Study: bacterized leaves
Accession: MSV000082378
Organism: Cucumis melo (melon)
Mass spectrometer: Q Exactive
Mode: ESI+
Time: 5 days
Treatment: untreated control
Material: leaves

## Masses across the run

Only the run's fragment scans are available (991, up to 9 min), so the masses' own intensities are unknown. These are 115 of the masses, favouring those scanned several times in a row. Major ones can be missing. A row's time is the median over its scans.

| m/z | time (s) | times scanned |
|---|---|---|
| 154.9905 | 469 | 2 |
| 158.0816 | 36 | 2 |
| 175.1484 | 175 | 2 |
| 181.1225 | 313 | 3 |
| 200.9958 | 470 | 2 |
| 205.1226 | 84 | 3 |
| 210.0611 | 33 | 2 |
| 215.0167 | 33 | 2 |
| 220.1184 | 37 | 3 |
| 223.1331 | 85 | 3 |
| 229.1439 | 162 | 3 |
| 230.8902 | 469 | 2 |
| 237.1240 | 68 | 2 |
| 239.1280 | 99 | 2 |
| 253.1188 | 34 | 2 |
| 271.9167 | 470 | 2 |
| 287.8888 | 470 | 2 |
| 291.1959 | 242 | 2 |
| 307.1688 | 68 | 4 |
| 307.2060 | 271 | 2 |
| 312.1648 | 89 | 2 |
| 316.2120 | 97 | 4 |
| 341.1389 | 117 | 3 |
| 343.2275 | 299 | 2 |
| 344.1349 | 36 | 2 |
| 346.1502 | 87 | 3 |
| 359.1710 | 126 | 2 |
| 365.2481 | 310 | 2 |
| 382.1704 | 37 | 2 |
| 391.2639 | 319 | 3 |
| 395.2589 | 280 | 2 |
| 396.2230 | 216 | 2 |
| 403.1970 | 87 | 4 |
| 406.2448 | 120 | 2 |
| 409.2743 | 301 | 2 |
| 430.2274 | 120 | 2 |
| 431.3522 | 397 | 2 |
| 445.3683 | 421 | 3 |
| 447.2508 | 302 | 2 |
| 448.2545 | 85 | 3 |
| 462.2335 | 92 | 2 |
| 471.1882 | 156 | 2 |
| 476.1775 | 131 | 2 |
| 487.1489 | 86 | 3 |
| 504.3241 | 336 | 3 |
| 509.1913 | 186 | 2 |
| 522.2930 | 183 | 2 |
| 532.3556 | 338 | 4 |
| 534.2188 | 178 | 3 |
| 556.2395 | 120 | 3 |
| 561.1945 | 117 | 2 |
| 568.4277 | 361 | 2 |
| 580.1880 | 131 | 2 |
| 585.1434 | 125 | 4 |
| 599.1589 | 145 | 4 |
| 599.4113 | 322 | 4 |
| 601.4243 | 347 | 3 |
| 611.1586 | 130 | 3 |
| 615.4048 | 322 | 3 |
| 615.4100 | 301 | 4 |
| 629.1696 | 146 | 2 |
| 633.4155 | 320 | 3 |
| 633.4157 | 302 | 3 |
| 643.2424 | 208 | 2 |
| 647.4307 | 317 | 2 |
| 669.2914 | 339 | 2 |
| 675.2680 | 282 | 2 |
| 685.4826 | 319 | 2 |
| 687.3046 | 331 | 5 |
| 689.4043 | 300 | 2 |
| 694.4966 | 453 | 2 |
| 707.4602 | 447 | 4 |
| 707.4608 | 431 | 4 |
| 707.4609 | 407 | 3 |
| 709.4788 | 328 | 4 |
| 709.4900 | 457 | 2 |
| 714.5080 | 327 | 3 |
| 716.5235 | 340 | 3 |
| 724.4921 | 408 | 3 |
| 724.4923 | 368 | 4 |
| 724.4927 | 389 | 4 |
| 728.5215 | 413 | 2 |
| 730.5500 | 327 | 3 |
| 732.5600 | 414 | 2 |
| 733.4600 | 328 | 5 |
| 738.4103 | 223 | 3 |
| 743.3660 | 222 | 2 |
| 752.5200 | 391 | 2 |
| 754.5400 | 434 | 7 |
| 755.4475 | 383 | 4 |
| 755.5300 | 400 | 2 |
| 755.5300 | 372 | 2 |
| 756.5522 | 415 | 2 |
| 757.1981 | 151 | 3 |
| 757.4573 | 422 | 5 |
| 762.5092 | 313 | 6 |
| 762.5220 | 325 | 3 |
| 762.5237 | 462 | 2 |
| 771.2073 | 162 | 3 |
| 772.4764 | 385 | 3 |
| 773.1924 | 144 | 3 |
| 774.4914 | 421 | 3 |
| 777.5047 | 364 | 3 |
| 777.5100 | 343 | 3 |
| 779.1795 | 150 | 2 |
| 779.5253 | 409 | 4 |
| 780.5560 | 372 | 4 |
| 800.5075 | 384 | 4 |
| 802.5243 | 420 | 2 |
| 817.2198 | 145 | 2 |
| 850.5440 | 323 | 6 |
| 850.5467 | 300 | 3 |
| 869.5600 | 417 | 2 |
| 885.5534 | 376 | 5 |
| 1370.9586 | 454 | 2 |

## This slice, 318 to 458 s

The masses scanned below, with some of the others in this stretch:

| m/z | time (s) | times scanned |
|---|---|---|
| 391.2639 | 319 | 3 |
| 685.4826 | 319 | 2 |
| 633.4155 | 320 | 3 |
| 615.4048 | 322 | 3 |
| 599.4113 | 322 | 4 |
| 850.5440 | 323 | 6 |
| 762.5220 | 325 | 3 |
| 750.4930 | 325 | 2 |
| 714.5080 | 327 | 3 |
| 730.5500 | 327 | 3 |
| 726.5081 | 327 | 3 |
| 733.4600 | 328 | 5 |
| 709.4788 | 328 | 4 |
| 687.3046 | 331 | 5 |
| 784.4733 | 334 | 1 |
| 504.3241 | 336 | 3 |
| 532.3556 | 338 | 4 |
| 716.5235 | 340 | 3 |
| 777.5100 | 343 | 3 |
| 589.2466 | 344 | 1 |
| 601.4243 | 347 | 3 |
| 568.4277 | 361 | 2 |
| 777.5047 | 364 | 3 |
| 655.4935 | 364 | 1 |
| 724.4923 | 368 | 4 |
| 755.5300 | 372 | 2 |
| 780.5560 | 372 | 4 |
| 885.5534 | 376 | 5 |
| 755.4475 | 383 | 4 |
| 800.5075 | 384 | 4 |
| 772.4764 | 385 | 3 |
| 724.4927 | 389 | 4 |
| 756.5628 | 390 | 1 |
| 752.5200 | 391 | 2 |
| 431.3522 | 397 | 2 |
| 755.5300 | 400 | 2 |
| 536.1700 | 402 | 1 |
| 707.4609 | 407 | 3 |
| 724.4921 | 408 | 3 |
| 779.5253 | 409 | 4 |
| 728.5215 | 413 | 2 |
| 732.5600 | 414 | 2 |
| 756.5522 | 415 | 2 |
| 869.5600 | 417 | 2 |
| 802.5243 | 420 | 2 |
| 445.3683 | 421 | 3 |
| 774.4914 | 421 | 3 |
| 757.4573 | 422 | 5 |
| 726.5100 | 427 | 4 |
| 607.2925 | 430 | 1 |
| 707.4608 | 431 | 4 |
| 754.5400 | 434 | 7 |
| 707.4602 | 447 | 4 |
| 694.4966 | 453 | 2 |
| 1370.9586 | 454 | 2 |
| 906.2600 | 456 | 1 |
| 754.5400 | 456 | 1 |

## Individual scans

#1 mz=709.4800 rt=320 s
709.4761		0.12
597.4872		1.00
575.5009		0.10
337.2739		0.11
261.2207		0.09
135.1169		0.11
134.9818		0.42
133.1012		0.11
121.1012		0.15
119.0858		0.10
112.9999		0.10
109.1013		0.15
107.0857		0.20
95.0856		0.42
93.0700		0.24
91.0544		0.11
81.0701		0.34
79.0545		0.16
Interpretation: Composition C38H71NaO8P+; not identified further. Confidence 0.94. Likely class: Glycerophospholipids.
Peak formulas, by exact mass:
- m/z 709.4761 precursor
- m/z 575.5009 C35H68NaO4+ loss of C3H3O4P
- m/z 337.2739 C21H37O3+
- m/z 261.2207 C18H29O+
- m/z 135.1169 C10H15+
- m/z 134.9818 CH5NaO4P+
- m/z 133.1012 C10H13+
- m/z 121.1012 C9H13+
- m/z 119.0858 C9H11+
- m/z 109.1013 C8H13+
- m/z 107.0857 C8H11+
- m/z 95.0856 C7H11+
- m/z 93.0700 C7H9+
- m/z 91.0544 C7H7+
- m/z 81.0701 C6H9+
- m/z 79.0545 C6H7+

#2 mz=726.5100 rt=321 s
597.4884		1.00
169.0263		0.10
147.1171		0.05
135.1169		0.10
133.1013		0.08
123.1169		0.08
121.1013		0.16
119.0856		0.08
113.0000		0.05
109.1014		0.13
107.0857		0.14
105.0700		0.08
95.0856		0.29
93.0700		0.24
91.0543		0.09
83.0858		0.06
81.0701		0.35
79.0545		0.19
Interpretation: Tentatively CCC=CCC=CCC=CCCCCCCCC(=O)OC(COC(=O)CCCCCCCC=CCC=CCCCCC)COP(=O)(O)OC or a related isomer (C40H69O8P, [M+NH4]+). Confidence 0.66. Likely class: Glycerophospholipids.
Peak formulas, by exact mass:
- m/z 169.0263 C4H10O5P+
- m/z 147.1171 C11H15+
- m/z 135.1169 C10H15+
- m/z 133.1013 C10H13+
- m/z 123.1169 C9H15+
- m/z 121.1013 C9H13+
- m/z 119.0856 C9H11+
- m/z 113.0000 CH6O4P+
- m/z 109.1014 C8H13+
- m/z 107.0857 C8H11+
- m/z 105.0700 C8H9+
- m/z 95.0856 C7H11+
- m/z 93.0700 C7H9+
- m/z 91.0543 C7H7+
- m/z 83.0858 C6H11+
- m/z 81.0701 C6H9+
- m/z 79.0545 C6H7+

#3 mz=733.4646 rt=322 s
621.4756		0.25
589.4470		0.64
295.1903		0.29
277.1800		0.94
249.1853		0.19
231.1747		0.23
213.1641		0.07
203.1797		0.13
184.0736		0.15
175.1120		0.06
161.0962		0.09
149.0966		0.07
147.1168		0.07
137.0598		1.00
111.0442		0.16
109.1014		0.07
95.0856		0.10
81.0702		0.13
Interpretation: Small ions: 149.0966 C10H13O+, 147.1168 C11H15+, 111.0442 C6H7O2+, 109.1014 C8H13+, 95.0856 C7H11+, 81.0702 C6H9+. Formula candidates: C40H65N2O10+, score 0.23.

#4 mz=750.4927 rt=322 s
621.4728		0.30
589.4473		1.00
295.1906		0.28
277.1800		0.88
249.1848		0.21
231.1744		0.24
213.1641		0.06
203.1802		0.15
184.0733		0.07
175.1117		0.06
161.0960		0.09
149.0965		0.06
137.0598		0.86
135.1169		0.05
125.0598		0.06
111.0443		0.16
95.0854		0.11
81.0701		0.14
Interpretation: Small ions: 149.0965 C10H13O+, 135.1169 C10H15+, 125.0598 C7H9O2+, 111.0443 C6H7O2+, 95.0854 C7H11+, 81.0701 C6H9+. Formula candidates: C38H73NO11P+, score 0.36.

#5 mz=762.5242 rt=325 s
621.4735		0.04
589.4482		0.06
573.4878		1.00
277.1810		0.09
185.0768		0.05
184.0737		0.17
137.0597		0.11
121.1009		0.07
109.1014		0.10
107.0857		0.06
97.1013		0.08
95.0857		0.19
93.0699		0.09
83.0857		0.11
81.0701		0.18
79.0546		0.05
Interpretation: Tentative composition C38H78NNaO10P+. Another ion of the same compound would help confirm this. Confidence 0.70.
Peak formulas, by exact mass:
- m/z 589.4482 C36H61O6+
- m/z 277.1810 C17H25O3+
- m/z 137.0597 C8H9O2+
- m/z 121.1009 C9H13+
- m/z 109.1014 C8H13+
- m/z 107.0857 C8H11+
- m/z 97.1013 C7H13+
- m/z 95.0857 C7H11+
- m/z 93.0699 C7H9+
- m/z 83.0857 C6H11+
- m/z 81.0701 C6H9+
- m/z 79.0546 C6H7+

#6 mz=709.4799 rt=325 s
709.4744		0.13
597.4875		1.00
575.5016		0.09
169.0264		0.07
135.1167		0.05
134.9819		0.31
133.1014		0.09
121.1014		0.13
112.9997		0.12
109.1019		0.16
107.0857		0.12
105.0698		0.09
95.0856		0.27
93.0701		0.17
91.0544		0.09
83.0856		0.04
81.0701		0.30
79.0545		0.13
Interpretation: C38H71NaO8P+; most likely C38H71O8P as [M+Na]+. No structure assigned. Confidence 0.93. Likely class: Glycerophospholipids.
Peak formulas, by exact mass:
- m/z 709.4744 precursor
- m/z 135.1167 C10H15+
- m/z 134.9819 CH5NaO4P+
- m/z 133.1014 C10H13+
- m/z 121.1014 C9H13+
- m/z 109.1019 C8H13+
- m/z 107.0857 C8H11+
- m/z 105.0698 C8H9+
- m/z 95.0856 C7H11+
- m/z 93.0701 C7H9+
- m/z 91.0544 C7H7+
- m/z 83.0856 C6H11+
- m/z 81.0701 C6H9+
- m/z 79.0545 C6H7+

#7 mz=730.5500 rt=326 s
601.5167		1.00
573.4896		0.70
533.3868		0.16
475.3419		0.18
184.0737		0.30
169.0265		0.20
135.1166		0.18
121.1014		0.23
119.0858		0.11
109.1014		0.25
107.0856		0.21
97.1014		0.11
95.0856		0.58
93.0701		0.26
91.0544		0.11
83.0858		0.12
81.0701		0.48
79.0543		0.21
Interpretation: Small ions: 135.1166 C10H15+, 121.1014 C9H13+, 119.0858 C9H11+, 109.1014 C8H13+, 107.0856 C8H11+, 97.1014 C7H13+, 95.0856 C7H11+, 93.0701 C7H9+, 91.0544 C7H7+, 83.0858 C6H11+, 81.0701 C6H9+, 79.0543 C6H7+.

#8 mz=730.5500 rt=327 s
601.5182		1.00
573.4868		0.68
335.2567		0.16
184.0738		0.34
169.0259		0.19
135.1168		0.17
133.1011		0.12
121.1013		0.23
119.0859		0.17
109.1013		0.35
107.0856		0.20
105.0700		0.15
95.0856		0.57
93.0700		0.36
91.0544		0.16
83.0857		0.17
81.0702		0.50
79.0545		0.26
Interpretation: Small ions: 135.1168 C10H15+, 133.1011 C10H13+, 121.1013 C9H13+, 119.0859 C9H11+, 109.1013 C8H13+, 107.0856 C8H11+, 105.0700 C8H9+, 95.0856 C7H11+, 93.0700 C7H9+, 91.0544 C7H7+, 83.0857 C6H11+, 81.0702 C6H9+, 79.0545 C6H7+. Possible markers: 91.0544 (benzyl or tropylium). Formula candidates: C40H76NO10+, score 0.34.

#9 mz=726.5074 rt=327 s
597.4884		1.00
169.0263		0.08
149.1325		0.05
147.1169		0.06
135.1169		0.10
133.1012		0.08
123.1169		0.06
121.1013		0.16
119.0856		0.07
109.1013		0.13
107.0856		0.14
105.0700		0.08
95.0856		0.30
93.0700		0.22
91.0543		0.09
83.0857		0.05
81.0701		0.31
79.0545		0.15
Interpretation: Tentatively CCC=CCC=CCC=CCCCCCCCC(=O)OC(COC(=O)CCCCCCCC=CCC=CCCCCC)COP(=O)(O)OC or a related isomer (C40H69O8P, [M+NH4]+). Confidence 0.66. Likely class: Glycerophospholipids.
Peak formulas, by exact mass:
- m/z 169.0263 C4H10O5P+
- m/z 149.1325 C11H17+
- m/z 147.1169 C11H15+
- m/z 135.1169 C10H15+
- m/z 133.1012 C10H13+
- m/z 123.1169 C9H15+
- m/z 121.1013 C9H13+
- m/z 119.0856 C9H11+
- m/z 109.1013 C8H13+
- m/z 107.0856 C8H11+
- m/z 105.0700 C8H9+
- m/z 95.0856 C7H11+
- m/z 93.0700 C7H9+
- m/z 91.0543 C7H7+
- m/z 83.0857 C6H11+
- m/z 81.0701 C6H9+
- m/z 79.0545 C6H7+

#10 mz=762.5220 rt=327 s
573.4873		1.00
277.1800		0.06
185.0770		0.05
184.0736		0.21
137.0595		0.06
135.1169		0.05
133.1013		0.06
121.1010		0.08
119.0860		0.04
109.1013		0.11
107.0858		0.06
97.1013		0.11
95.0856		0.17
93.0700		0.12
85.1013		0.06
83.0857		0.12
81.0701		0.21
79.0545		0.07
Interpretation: Small ions: 133.1013 C10H13+, 121.1010 C9H13+, 109.1013 C8H13+, 107.0858 C8H11+, 97.1013 C7H13+, 95.0856 C7H11+, 93.0700 C7H9+, 85.1013 C6H13+, 83.0857 C6H11+, 81.0701 C6H9+, 79.0545 C6H7+.

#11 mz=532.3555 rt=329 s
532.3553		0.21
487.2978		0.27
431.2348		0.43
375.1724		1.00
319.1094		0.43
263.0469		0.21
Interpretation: Losses from the precursor: C2H7N to 487.2978. Formula candidates: C31H51NO4P+, score 0.37.

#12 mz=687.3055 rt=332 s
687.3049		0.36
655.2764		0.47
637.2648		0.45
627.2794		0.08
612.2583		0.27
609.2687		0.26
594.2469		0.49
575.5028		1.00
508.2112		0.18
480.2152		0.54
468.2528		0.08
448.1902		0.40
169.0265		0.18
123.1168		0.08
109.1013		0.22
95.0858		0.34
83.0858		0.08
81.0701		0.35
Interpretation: Small ions: 123.1168 C9H15+, 109.1013 C8H13+, 95.0858 C7H11+, 83.0858 C6H11+, 81.0701 C6H9+.

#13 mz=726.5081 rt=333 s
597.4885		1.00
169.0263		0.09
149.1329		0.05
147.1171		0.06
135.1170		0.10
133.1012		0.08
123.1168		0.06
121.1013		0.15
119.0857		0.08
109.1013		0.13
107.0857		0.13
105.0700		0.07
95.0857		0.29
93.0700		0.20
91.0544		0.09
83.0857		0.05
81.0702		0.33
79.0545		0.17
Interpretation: Tentatively CCC=CCC=CCC=CCCCCCCCC(=O)OC(COC(=O)CCCCCCCC=CCC=CCCCCC)COP(=O)(O)OC or a related isomer (C40H69O8P, [M+NH4]+). Confidence 0.66. Likely class: Glycerophospholipids.
Peak formulas, by exact mass:
- m/z 169.0263 C4H10O5P+
- m/z 149.1329 C11H17+
- m/z 147.1171 C11H15+
- m/z 135.1170 C10H15+
- m/z 133.1012 C10H13+
- m/z 123.1168 C9H15+
- m/z 121.1013 C9H13+
- m/z 119.0857 C9H11+
- m/z 109.1013 C8H13+
- m/z 107.0857 C8H11+
- m/z 105.0700 C8H9+
- m/z 95.0857 C7H11+
- m/z 93.0700 C7H9+
- m/z 91.0544 C7H7+
- m/z 83.0857 C6H11+
- m/z 81.0702 C6H9+
- m/z 79.0545 C6H7+

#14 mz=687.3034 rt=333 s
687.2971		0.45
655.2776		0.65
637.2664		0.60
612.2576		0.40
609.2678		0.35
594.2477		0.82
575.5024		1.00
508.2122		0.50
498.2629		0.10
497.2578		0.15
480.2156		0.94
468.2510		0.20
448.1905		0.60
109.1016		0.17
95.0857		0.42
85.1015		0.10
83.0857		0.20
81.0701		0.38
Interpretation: Tentative composition C37H43N4O9+. The call may need more than this one scan. Confidence 0.55.
Peak formulas, by exact mass:
- m/z 687.2971 precursor
- m/z 655.2776 C36H39N4O8+ loss of CH4O
- m/z 637.2664 C36H37N4O7+
- m/z 612.2576 C36H38NO8+ loss of CH5N3O
- m/z 609.2678 C32H39N3O9+•
- m/z 508.2122 C32H30NO5+ loss of C5H13N3O4
- m/z 497.2578 C35H33N2O+
- m/z 468.2510 C26H34N3O5+
- m/z 448.1905 C30H26NO3+
- m/z 109.1016 C8H13+
- m/z 95.0857 C7H11+
- m/z 85.1015 C6H13+
- m/z 83.0857 C6H11+
- m/z 81.0701 C6H9+

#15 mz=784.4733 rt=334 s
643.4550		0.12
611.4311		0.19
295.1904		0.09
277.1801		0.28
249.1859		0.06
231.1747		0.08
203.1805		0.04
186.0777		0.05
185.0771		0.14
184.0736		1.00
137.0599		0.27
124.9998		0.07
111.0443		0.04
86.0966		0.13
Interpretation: Losses from the precursor: C2H8NO4P to 643.4550. Small ions: 86.0966 C5H12N+.

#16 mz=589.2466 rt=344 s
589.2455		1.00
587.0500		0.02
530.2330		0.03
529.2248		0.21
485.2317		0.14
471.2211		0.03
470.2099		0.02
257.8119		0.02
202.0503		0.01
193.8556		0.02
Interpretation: Tentative composition C35H33N4O5+. Confidence 0.54.
Ranked candidates for C35H32N4O5 [M+H]+:
- C=CC1=C(C)c2cc3[nH]c(c(C=CC(=O)O)c3C)c3c4nc(cc5[nH]c(cc1n2)c(C)c5CC)C(C)=C4C(=O)C3C(=O)OC 0.27
- other 0.73
Peak formulas, by exact mass:
- m/z 589.2455 precursor
- m/z 529.2248 C33H29N4O3+ loss of C2H4O2
- m/z 471.2211 C33H29NO2+•
- m/z 202.0503 C11H8NO3+

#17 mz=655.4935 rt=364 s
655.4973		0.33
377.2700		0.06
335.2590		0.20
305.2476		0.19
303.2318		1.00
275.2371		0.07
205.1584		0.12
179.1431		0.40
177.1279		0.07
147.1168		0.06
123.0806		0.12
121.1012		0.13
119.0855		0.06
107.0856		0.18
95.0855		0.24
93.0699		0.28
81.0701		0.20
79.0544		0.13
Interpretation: Formula candidates: C41H67O6+, score 0.77. If C41H67O6+: fragments: 377.2700 C23H37O4+, 335.2590 C21H35O3+, 305.2476 C20H33O2+, 303.2318 C20H31O2+, 275.2371 C19H31O+, 205.1584 C14H21O+, 179.1431 C12H19O+, 177.1279 C12H17O+, 147.1168 C11H15+, 123.0806 C8H11O+, 121.1012 C9H13+, 119.0855 C9H11+, 107.0856 C8H11+, 95.0855 C7H11+, 93.0699 C7H9+, 81.0701 C6H9+, 79.0544 C6H7+. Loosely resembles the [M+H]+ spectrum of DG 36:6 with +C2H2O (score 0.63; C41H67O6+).

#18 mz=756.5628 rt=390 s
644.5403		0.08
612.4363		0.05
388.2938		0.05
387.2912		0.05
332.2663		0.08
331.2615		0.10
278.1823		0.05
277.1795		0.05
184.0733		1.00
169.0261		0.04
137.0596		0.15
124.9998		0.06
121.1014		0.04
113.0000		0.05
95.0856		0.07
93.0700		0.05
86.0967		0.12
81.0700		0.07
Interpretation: Small ions: 95.0856 C7H11+, 86.0967 C5H12N+, 81.0700 C6H9+.

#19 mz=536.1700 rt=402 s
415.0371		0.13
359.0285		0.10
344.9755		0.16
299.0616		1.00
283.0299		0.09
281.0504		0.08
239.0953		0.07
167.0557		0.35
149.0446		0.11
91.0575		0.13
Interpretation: Reads as siloxane background ion. Confidence 0.95.

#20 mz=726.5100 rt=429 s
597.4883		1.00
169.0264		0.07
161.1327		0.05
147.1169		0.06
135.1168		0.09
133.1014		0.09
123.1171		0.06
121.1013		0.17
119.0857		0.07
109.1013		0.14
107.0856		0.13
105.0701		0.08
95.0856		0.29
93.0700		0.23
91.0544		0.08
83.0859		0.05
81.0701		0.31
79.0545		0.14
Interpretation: Tentatively CCC=CCC=CCC=CCCCCCCCC(=O)OC(COC(=O)CCCCCCCC=CCC=CCCCCC)COP(=O)(O)OC or a related isomer (C40H69O8P, [M+NH4]+). Confidence 0.66. Likely class: Glycerophospholipids.
Peak formulas, by exact mass:
- m/z 169.0264 C4H10O5P+
- m/z 161.1327 C12H17+
- m/z 147.1169 C11H15+
- m/z 135.1168 C10H15+
- m/z 133.1014 C10H13+
- m/z 123.1171 C9H15+
- m/z 121.1013 C9H13+
- m/z 119.0857 C9H11+
- m/z 109.1013 C8H13+
- m/z 107.0856 C8H11+
- m/z 105.0701 C8H9+
- m/z 95.0856 C7H11+
- m/z 93.0700 C7H9+
- m/z 91.0544 C7H7+
- m/z 83.0859 C6H11+
- m/z 81.0701 C6H9+
- m/z 79.0545 C6H7+

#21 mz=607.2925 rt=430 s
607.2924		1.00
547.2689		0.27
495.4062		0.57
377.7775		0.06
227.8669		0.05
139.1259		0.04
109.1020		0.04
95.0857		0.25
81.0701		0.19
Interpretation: Small ions: 109.1020 C8H13+, 95.0857 C7H11+, 81.0701 C6H9+.

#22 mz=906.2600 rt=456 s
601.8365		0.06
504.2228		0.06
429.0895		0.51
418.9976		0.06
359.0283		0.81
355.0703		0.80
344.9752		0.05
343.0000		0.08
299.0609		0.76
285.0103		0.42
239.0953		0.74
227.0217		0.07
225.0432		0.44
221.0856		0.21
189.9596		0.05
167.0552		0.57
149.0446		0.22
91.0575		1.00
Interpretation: Reads as siloxane background ion. Confidence 0.95.

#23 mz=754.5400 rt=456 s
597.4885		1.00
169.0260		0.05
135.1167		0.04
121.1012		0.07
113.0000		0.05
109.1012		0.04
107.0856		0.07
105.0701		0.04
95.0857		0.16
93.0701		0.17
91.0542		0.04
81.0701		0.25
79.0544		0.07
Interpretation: Probably PA 39:5, C42H73O8P, as [M+NH4]+. Confidence 0.82.
Peak formulas, by exact mass:
- m/z 169.0260 C4H10O5P+
- m/z 135.1167 C10H15+
- m/z 121.1012 C9H13+
- m/z 113.0000 CH6O4P+
- m/z 109.1012 C8H13+
- m/z 107.0856 C8H11+
- m/z 105.0701 C8H9+
- m/z 95.0857 C7H11+
- m/z 93.0701 C7H9+
- m/z 91.0542 C7H7+
- m/z 81.0701 C6H9+
- m/z 79.0544 C6H7+

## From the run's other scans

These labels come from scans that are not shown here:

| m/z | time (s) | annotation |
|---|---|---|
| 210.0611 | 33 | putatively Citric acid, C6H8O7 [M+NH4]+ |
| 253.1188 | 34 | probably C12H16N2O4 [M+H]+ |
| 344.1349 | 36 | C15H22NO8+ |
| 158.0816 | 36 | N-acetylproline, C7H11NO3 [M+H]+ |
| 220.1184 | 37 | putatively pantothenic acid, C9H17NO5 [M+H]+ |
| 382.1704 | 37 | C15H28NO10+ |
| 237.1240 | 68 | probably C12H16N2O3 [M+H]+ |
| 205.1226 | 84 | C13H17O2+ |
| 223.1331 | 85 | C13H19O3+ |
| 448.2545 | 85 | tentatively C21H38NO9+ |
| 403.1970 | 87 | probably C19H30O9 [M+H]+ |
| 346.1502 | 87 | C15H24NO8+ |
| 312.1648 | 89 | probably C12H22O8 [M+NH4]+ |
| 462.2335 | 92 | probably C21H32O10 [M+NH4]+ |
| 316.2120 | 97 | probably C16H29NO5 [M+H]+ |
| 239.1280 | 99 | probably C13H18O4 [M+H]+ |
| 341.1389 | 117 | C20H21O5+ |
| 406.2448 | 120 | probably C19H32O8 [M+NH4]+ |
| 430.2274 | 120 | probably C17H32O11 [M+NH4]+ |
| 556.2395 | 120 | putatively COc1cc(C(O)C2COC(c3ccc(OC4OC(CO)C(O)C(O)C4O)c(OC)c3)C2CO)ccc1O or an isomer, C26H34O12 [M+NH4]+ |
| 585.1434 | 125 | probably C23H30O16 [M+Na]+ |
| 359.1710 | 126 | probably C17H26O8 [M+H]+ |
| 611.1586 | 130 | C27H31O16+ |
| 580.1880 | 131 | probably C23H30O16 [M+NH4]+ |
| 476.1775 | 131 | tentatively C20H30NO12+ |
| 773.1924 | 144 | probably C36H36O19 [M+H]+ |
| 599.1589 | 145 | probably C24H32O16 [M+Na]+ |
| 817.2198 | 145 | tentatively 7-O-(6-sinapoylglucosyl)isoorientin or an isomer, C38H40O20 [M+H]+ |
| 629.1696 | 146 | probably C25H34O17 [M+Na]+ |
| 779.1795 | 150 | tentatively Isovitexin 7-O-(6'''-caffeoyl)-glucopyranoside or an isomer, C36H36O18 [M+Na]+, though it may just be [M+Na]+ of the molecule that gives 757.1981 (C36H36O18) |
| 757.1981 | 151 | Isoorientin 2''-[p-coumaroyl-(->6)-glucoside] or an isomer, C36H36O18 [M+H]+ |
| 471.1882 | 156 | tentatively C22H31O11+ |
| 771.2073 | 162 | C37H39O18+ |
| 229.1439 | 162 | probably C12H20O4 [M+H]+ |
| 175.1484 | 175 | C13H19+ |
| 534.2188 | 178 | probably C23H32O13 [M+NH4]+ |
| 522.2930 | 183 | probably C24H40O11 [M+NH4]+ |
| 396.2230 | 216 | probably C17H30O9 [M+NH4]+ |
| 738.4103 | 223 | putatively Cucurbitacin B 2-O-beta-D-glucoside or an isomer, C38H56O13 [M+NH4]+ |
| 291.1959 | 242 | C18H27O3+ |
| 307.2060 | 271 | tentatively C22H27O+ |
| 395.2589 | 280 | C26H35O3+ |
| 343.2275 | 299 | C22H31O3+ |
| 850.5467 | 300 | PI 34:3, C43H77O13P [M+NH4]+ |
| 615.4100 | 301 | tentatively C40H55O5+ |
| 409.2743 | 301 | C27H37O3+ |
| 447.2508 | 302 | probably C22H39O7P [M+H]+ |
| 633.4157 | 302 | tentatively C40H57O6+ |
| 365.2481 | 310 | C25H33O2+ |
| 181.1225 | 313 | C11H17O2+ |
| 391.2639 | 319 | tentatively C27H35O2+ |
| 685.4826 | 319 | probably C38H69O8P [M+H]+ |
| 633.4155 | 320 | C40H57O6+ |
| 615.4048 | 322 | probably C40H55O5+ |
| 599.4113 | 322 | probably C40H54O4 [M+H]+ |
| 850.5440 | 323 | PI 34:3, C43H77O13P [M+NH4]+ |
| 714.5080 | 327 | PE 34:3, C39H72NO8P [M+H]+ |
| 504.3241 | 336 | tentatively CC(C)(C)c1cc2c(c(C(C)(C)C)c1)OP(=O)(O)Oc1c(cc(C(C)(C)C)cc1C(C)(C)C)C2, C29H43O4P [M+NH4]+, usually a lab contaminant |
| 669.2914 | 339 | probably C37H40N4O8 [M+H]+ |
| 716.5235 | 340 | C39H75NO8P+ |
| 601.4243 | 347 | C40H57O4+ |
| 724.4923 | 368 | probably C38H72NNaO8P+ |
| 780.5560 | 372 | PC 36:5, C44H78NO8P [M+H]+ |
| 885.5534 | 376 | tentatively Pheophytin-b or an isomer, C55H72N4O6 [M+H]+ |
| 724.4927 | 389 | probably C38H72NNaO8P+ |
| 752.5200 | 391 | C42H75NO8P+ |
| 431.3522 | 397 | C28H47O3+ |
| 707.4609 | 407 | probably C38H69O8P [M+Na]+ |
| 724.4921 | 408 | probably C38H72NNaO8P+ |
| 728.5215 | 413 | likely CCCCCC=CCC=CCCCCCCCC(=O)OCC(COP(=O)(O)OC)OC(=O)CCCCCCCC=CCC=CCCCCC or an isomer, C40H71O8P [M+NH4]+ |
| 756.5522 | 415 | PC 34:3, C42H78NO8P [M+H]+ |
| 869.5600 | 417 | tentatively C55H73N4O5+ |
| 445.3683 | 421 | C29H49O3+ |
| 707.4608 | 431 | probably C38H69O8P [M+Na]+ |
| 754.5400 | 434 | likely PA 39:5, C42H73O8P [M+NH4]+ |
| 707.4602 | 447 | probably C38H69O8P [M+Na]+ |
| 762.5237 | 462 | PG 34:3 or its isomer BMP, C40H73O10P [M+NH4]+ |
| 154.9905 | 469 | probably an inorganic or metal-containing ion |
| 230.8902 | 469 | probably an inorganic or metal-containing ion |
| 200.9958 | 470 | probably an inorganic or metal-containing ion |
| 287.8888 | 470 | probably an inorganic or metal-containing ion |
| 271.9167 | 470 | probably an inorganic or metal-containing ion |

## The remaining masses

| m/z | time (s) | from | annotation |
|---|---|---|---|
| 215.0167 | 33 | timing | probably [M+Na]+ of the molecule that gives 210.0611 (putatively Citric acid) |
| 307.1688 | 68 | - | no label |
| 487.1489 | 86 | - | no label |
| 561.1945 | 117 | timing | probably [M+Na]+ of the molecule that gives 556.2395 (C26H34O12) |
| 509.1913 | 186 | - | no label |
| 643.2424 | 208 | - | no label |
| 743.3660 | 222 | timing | probably [M+Na]+ of the molecule that gives 738.4103 (putatively Cucurbitacin B 2-O-beta-D-glucoside or an isomer) |
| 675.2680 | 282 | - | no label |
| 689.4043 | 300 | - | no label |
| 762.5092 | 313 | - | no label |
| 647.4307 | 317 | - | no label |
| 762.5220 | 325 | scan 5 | tentatively C38H78NNaO10P+ |
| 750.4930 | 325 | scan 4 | no label |
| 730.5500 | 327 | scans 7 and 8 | no label |
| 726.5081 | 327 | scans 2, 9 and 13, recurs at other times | tentatively CCC=CCC=CCC=CCCCCCCCC(=O)OC(COC(=O)CCCCCCCC=CCC=CCCCCC)COP(=O)(O)OC or an isomer, C40H69O8P [M+NH4]+ (perhaps background, or a peak's tail) |
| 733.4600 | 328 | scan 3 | no label |
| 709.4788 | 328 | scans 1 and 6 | probably C38H71O8P [M+Na]+ |
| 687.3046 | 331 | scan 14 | tentatively C37H43N4O9+ |
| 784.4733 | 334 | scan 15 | no label |
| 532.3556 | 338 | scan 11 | no label |
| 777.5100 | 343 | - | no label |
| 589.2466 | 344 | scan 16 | tentatively C35H33N4O5+ |
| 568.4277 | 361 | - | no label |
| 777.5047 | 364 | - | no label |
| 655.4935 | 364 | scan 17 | no label |
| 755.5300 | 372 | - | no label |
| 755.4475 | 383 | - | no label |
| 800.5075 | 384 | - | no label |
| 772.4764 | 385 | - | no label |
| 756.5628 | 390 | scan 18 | no label |
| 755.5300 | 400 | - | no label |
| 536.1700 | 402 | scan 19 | probably a siloxane background ion |
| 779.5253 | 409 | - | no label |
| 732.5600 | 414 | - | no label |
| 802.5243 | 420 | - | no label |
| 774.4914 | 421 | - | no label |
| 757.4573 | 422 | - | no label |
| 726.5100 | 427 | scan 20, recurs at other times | tentatively CCC=CCC=CCC=CCCCCCCCC(=O)OC(COC(=O)CCCCCCCC=CCC=CCCCCC)COP(=O)(O)OC or an isomer, C40H69O8P [M+NH4]+ (perhaps background, or a peak's tail) |
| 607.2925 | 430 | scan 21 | no label |
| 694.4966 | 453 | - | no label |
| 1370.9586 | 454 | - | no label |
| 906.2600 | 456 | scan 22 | probably a siloxane background ion |
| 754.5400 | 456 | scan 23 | likely PA 39:5, C42H73O8P [M+NH4]+ |
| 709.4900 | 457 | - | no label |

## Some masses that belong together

- At 33 s, 2 masses probably come from one molecule, putatively Citric acid (C6H8O7): 210.0611 [M+NH4]+ and 215.0167 [M+Na]+.
- At 120 s, 2 masses probably come from one molecule, putatively COc1cc(C(O)C2COC(c3ccc(OC4OC(CO)C(O)C(O)C4O)c(OC)c3)C2CO)ccc1O or an isomer (C26H34O12): 556.2395 [M+NH4]+ and 561.1945 [M+Na]+.
- At 223 s, 2 masses probably come from one molecule, putatively Cucurbitacin B 2-O-beta-D-glucoside or an isomer (C38H56O13): 738.4103 [M+NH4]+ and 743.3660 [M+Na]+.